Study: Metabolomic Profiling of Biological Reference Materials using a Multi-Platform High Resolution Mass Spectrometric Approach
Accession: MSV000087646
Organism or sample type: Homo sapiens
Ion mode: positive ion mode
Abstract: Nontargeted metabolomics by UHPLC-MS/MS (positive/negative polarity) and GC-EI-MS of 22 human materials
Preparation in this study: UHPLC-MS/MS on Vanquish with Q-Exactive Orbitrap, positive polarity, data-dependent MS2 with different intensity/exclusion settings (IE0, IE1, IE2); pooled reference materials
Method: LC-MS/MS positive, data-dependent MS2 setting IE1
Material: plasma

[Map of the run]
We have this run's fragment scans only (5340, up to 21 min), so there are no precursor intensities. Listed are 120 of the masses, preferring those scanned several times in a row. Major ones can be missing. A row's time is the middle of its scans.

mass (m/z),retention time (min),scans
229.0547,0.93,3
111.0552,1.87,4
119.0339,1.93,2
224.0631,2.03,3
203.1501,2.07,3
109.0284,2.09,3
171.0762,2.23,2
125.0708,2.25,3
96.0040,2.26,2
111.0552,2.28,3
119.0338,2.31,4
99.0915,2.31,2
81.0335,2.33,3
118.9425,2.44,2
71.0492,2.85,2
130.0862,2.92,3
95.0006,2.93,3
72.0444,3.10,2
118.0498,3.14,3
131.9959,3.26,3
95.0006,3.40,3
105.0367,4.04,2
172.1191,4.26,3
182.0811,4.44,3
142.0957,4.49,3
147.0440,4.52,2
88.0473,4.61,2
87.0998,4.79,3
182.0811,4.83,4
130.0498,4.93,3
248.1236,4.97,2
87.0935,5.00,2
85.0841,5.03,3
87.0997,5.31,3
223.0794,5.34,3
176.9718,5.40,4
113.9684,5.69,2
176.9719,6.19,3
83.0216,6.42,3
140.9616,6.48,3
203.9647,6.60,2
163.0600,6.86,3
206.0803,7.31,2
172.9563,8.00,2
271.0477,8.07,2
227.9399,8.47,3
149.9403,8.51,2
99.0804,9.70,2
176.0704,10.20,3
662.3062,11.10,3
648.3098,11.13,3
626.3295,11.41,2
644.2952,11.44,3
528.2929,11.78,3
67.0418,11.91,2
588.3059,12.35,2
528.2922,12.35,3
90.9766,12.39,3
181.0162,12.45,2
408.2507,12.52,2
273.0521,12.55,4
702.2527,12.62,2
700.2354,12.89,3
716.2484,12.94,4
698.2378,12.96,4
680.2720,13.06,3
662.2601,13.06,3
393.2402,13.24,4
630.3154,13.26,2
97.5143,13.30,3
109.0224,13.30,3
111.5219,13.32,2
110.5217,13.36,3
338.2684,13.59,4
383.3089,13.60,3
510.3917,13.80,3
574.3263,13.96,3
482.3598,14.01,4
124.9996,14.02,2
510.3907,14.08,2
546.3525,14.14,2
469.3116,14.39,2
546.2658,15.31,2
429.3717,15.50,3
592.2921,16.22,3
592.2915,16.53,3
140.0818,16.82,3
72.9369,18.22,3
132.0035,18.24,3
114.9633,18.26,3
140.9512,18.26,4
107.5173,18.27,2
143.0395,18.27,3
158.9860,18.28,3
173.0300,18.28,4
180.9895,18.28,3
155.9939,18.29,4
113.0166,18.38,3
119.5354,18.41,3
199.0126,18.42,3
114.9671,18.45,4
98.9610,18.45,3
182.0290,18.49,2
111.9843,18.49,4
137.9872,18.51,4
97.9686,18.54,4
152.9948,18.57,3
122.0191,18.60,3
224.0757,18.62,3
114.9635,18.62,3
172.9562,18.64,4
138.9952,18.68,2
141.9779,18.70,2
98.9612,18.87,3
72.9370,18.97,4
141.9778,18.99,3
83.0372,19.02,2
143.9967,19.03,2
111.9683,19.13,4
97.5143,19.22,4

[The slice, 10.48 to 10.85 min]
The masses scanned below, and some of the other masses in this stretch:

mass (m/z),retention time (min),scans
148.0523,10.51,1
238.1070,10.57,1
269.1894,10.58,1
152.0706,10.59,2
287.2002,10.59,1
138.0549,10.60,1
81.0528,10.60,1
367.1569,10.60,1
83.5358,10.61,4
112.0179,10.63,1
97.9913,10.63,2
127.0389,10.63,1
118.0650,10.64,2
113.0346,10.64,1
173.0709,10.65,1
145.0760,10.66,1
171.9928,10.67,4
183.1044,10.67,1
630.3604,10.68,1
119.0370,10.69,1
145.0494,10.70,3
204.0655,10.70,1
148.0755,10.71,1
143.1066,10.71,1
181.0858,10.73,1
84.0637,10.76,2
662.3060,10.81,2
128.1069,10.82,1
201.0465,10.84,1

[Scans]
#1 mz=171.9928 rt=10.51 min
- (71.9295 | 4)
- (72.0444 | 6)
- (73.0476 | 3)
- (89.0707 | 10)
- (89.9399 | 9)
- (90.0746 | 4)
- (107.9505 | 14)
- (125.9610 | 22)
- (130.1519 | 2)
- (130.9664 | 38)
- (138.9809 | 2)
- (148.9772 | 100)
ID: Reads as inorganic or metal-containing ion. Confidence 0.80.

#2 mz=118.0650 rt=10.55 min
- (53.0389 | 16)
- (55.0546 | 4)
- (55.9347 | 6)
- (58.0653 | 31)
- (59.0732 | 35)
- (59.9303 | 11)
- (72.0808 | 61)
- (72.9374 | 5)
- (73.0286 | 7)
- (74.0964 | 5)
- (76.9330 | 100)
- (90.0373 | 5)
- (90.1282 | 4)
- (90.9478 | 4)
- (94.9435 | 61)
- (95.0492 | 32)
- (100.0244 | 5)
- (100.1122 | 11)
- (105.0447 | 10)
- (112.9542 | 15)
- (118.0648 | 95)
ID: Ion formula C8H8N+; adduct and structure open.

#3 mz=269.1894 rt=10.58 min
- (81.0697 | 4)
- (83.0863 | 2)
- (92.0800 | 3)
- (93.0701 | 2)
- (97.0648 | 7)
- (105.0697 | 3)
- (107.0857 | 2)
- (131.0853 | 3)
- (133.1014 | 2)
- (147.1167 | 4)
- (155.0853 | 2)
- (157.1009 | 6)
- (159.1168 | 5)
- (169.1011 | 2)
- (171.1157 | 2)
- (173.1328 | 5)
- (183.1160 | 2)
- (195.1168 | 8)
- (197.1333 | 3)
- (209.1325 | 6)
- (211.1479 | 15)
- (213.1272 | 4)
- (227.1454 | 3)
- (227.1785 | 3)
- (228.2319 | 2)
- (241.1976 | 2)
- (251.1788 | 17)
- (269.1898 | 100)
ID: Ion formula C19H25O+; adduct and structure open. Confidence 1.00.
Fragment ions:
269.1898 C19H25O+ (precursor)
251.1788 C19H23+
227.1785 C17H23+
213.1272 C15H17O+
211.1479 C16H19+
209.1325 C16H17+
197.1333 C15H17+
195.1168 C15H15+
183.1160 C14H15+
173.1328 C13H17+
169.1011 C13H13+
159.1168 C12H15+
157.1009 C12H13+
155.0853 C12H11+
147.1167 C11H15+
133.1014 C10H13+
131.0853 C10H11+
107.0857 C8H11+
105.0697 C8H9+
97.0648 C6H9O+
93.0701 C7H9+
83.0863 C6H11+
81.0697 C6H9+

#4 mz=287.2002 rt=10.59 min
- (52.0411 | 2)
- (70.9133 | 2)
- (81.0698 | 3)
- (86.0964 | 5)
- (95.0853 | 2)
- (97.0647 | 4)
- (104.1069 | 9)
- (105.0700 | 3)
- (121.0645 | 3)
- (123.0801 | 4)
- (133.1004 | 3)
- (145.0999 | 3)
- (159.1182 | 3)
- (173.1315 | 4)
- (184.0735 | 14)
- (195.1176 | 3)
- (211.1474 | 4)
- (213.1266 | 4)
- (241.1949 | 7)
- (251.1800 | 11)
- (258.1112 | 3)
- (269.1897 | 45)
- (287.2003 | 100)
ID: Losses from the precursor: H2O to 269.1897, 2 H2O to 251.1800, CH2O2 to 241.1949. Low-mass fragments fit 123.0801 C8H11O+, 121.0645 C8H9O+, 105.0700 C8H9+, 97.0647 C6H9O+, 95.0853 C7H11+, 86.0964 C5H12N+, 81.0698 C6H9+.

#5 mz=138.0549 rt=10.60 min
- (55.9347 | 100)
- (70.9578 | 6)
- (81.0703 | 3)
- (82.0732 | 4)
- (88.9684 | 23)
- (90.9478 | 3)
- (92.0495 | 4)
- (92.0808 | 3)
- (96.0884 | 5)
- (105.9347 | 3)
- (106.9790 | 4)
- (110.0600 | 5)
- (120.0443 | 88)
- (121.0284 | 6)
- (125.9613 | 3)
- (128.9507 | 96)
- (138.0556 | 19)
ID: Ion formula C7H8NO2+; adduct and structure open. Much of the strong signal is not assigned to this ion.

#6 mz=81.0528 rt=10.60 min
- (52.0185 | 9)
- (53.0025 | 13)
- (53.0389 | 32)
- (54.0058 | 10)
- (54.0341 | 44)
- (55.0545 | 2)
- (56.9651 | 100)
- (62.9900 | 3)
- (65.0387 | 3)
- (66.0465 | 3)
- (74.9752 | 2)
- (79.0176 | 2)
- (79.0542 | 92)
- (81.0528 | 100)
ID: No confident match or formula.

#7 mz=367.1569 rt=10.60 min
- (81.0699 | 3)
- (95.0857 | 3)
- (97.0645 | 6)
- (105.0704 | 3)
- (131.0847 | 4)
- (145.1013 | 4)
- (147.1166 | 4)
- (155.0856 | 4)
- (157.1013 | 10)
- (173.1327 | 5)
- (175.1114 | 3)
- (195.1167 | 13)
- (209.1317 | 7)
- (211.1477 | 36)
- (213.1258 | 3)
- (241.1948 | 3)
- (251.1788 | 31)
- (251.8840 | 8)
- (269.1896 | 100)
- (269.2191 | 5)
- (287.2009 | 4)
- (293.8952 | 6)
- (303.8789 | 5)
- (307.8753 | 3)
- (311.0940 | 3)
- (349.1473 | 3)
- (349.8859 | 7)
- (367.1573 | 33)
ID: Likely formula C19H26O5S ([M+H]+, ion C19H27O5S+). Confidence 0.86. Likely class: Steroids and steroid derivatives.
Fragment ions:
367.1573 C19H27O5S+ (precursor)
269.1896 C19H25O+
211.1477 C16H19+
209.1317 C16H17+
195.1167 C15H15+
173.1327 C13H17+
157.1013 C12H13+
147.1166 C11H15+
145.1013 C11H13+
97.0645 C6H9O+
Ranked candidates for C19H26O5S [M+H]+:
CC12CCC(OS(=O)(=O)O)CC1=CCC1C2=CCC2(C)C(=O)CCC12 (0.36)
none of these (0.64)

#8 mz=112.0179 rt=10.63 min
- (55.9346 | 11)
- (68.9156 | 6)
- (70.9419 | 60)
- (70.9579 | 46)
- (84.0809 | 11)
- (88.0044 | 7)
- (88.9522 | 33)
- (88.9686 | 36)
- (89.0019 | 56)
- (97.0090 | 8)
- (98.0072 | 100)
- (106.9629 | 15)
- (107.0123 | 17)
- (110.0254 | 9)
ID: Reads as inorganic or metal-containing ion. A better scan would help confirm this. Confidence 0.78.

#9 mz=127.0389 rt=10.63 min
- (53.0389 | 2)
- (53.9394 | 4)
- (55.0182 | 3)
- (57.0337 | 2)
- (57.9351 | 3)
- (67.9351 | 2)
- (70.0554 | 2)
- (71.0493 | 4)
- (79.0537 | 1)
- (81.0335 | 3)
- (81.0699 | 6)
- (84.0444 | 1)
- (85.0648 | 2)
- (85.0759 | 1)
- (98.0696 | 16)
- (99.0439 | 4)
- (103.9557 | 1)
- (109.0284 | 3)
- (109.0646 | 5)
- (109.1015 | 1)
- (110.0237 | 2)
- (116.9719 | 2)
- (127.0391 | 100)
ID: Ion formula C6H7O3+; adduct and structure open.

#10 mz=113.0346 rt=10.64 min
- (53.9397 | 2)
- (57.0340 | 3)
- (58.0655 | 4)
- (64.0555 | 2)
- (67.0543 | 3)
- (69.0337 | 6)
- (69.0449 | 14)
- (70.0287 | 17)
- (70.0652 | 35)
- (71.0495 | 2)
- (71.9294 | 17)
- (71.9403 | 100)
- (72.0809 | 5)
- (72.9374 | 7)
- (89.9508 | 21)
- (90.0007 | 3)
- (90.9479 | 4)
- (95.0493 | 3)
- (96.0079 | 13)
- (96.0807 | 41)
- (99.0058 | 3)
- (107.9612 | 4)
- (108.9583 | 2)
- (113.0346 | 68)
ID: Likely formula C4H4N2O2 ([M+H]+, ion C4H5N2O2+). Much of the strong signal is not assigned to this ion.

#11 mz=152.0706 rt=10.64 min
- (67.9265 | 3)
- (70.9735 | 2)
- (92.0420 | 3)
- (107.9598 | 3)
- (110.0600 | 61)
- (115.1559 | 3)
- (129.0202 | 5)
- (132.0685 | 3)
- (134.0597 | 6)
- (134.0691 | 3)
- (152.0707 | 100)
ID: Likely formula C8H9NO2 ([M+H]+, ion C8H10NO2+). A better scan would help confirm this. Confidence 0.91.
Fragment ions:
152.0707 C8H10NO2+ (precursor)
134.0597 C8H8NO+
110.0600 C6H8NO+
Ranked candidates for C8H9NO2 [M+H]+:
3-Acetamidophenol, CC(=O)Nc1cccc(O)c1 (0.25)
Acetaminophen, CC(=O)Nc1ccc(O)cc1 (0.04)
none of these (0.71)

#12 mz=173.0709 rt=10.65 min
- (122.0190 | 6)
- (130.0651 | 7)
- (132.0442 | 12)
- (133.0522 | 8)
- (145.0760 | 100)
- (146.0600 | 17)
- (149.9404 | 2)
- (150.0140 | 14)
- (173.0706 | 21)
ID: Ion formula C10H9N2O+; adduct and structure open. Confidence 0.98.
Fragment ions:
173.0706 C10H9N2O+ (precursor)
146.0600 C9H8NO+
145.0760 C9H9N2+
132.0442 C8H6NO+
130.0651 C9H8N+

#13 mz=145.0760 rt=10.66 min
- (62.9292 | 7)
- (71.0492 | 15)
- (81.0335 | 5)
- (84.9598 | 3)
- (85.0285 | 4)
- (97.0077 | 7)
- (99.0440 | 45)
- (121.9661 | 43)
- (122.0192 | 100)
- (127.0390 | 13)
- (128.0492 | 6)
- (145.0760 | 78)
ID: Ion formula C9H9N2+; adduct and structure open. Possibly formed in the source. Much of the strong signal is not assigned to this ion.

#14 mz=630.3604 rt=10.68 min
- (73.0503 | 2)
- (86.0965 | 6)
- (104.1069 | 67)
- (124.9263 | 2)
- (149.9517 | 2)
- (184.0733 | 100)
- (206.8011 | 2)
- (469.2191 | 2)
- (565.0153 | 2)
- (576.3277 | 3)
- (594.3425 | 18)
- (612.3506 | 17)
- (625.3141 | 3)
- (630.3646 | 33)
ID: Losses from the precursor: H2O to 612.3506. Low-mass fragments fit 104.1069 C5H14NO+, 86.0965 C5H12N+. Possible markers: 104.1069 (choline).

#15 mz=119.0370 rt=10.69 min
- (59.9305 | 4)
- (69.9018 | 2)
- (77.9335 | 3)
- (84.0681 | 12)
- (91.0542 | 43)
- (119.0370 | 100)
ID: Best ion formula, uncertain: C4H8ClN2+.

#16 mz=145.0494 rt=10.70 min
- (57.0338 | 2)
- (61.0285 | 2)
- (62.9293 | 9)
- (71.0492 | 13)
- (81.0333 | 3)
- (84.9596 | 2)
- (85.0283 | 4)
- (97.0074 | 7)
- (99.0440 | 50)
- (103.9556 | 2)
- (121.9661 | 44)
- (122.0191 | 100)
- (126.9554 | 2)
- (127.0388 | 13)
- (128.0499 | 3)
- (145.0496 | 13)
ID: Ion formula C6H9O4+; adduct and structure open. Much of the strong signal is not assigned to this ion.

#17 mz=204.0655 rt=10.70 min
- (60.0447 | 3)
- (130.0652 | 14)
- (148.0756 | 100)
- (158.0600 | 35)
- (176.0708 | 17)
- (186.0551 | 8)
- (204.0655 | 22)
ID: Likely formula C11H9NO3 ([M+H]+, ion C11H10NO3+). Confidence 0.81.
Fragment ions:
204.0655 C11H10NO3+ (precursor)
186.0551 C11H8NO2+
176.0708 C10H10NO2+
158.0600 C10H8NO+
148.0756 C9H10NO+
130.0652 C9H8N+
Ranked candidates for C11H9NO3 [M+H]+:
Indole-3-pyrubate, O=C(O)C(=O)Cc1c[nH]c2ccccc12 (0.18)
none of these (0.82)

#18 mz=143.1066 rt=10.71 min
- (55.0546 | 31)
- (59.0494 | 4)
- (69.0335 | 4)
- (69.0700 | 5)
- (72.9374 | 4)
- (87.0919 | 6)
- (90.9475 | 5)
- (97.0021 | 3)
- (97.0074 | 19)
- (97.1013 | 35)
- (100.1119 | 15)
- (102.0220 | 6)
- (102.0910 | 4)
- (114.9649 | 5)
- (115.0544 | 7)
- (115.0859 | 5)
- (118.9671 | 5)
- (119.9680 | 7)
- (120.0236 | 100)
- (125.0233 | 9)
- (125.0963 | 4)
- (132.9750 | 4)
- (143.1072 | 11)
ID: Likely formula C8H14O2 ([M+H]+, ion C8H15O2+).

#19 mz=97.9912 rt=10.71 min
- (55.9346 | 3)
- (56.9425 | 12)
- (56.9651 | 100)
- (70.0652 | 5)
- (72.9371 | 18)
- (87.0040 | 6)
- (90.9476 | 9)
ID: Reads as inorganic or metal-containing ion. Confidence 0.80.

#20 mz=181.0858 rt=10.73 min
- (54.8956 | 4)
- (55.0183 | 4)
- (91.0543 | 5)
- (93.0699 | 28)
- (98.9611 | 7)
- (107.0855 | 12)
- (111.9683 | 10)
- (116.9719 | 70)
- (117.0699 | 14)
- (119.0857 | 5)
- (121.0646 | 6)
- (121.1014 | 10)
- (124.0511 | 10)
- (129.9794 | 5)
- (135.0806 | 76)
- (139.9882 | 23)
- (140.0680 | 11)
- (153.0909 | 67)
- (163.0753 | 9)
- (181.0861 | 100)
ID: Ion formula C10H13O3+; adduct and structure open. Confidence 1.00.
Fragment ions:
181.0861 C10H13O3+ (precursor)
163.0753 C10H11O2+
153.0909 C9H13O2+
135.0806 C9H11O+
124.0511 C7H8O2+•
121.0646 C8H9O+
119.0857 C9H11+
117.0699 C9H9+
107.0855 C8H11+
93.0699 C7H9+
91.0543 C7H7+
55.0183 C3H3O+

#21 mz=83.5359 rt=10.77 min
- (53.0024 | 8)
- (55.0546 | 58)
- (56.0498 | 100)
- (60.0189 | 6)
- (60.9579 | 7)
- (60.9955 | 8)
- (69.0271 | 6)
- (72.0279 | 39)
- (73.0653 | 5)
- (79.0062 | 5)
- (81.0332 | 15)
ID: Unknown.

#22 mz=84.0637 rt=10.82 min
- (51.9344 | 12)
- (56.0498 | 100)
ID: Likely formula C4H6N2 ([M+H]+, ion C4H7N2+). The selected precursor is its M+1 isotope peak. Confidence 0.75.

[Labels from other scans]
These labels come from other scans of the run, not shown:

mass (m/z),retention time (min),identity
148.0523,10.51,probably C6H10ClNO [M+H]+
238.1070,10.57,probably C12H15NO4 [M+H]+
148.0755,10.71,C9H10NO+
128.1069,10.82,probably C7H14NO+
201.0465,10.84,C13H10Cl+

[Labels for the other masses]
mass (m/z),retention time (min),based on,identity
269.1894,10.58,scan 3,C19H25O+
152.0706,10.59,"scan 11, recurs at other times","probably C8H9NO2 [M+H]+ (perhaps background, or a peak's tail)"
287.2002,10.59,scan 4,no label
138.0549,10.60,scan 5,probably C7H8NO2+ (the spectrum may be mixed)
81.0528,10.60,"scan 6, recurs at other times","no label (perhaps background, or a peak's tail)"
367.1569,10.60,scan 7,probably C19H26O5S [M+H]+
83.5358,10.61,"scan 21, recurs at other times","no label (perhaps background, or a peak's tail)"
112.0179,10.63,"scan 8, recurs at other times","probably an inorganic or metal-containing ion (perhaps background, or a peak's tail)"
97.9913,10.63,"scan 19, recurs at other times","probably an inorganic or metal-containing ion (perhaps background, or a peak's tail)"
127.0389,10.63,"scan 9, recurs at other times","probably C6H7O3+ (perhaps background, or a peak's tail)"
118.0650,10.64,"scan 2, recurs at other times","probably C8H8N+ (perhaps background, or a peak's tail)"
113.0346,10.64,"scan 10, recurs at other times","probably C4H4N2O2 [M+H]+ (the spectrum may be mixed) (perhaps background, or a peak's tail)"
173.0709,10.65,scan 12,C10H9N2O+
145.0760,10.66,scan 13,probably C9H9N2+ (the spectrum may be mixed)
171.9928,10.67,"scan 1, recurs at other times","probably an inorganic or metal-containing ion (perhaps background, or a peak's tail)"
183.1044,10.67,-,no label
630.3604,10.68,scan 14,no label
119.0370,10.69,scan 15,tentatively C4H8ClN2+
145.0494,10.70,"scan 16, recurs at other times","probably C6H9O4+ (the spectrum may be mixed) (perhaps background, or a peak's tail)"
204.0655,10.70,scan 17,probably C11H9NO3 [M+H]+
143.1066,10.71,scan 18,probably C8H14O2 [M+H]+
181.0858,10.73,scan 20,C10H13O3+
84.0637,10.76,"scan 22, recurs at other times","perhaps an isotope peak of C4H7N2+ (perhaps background, or a peak's tail)"
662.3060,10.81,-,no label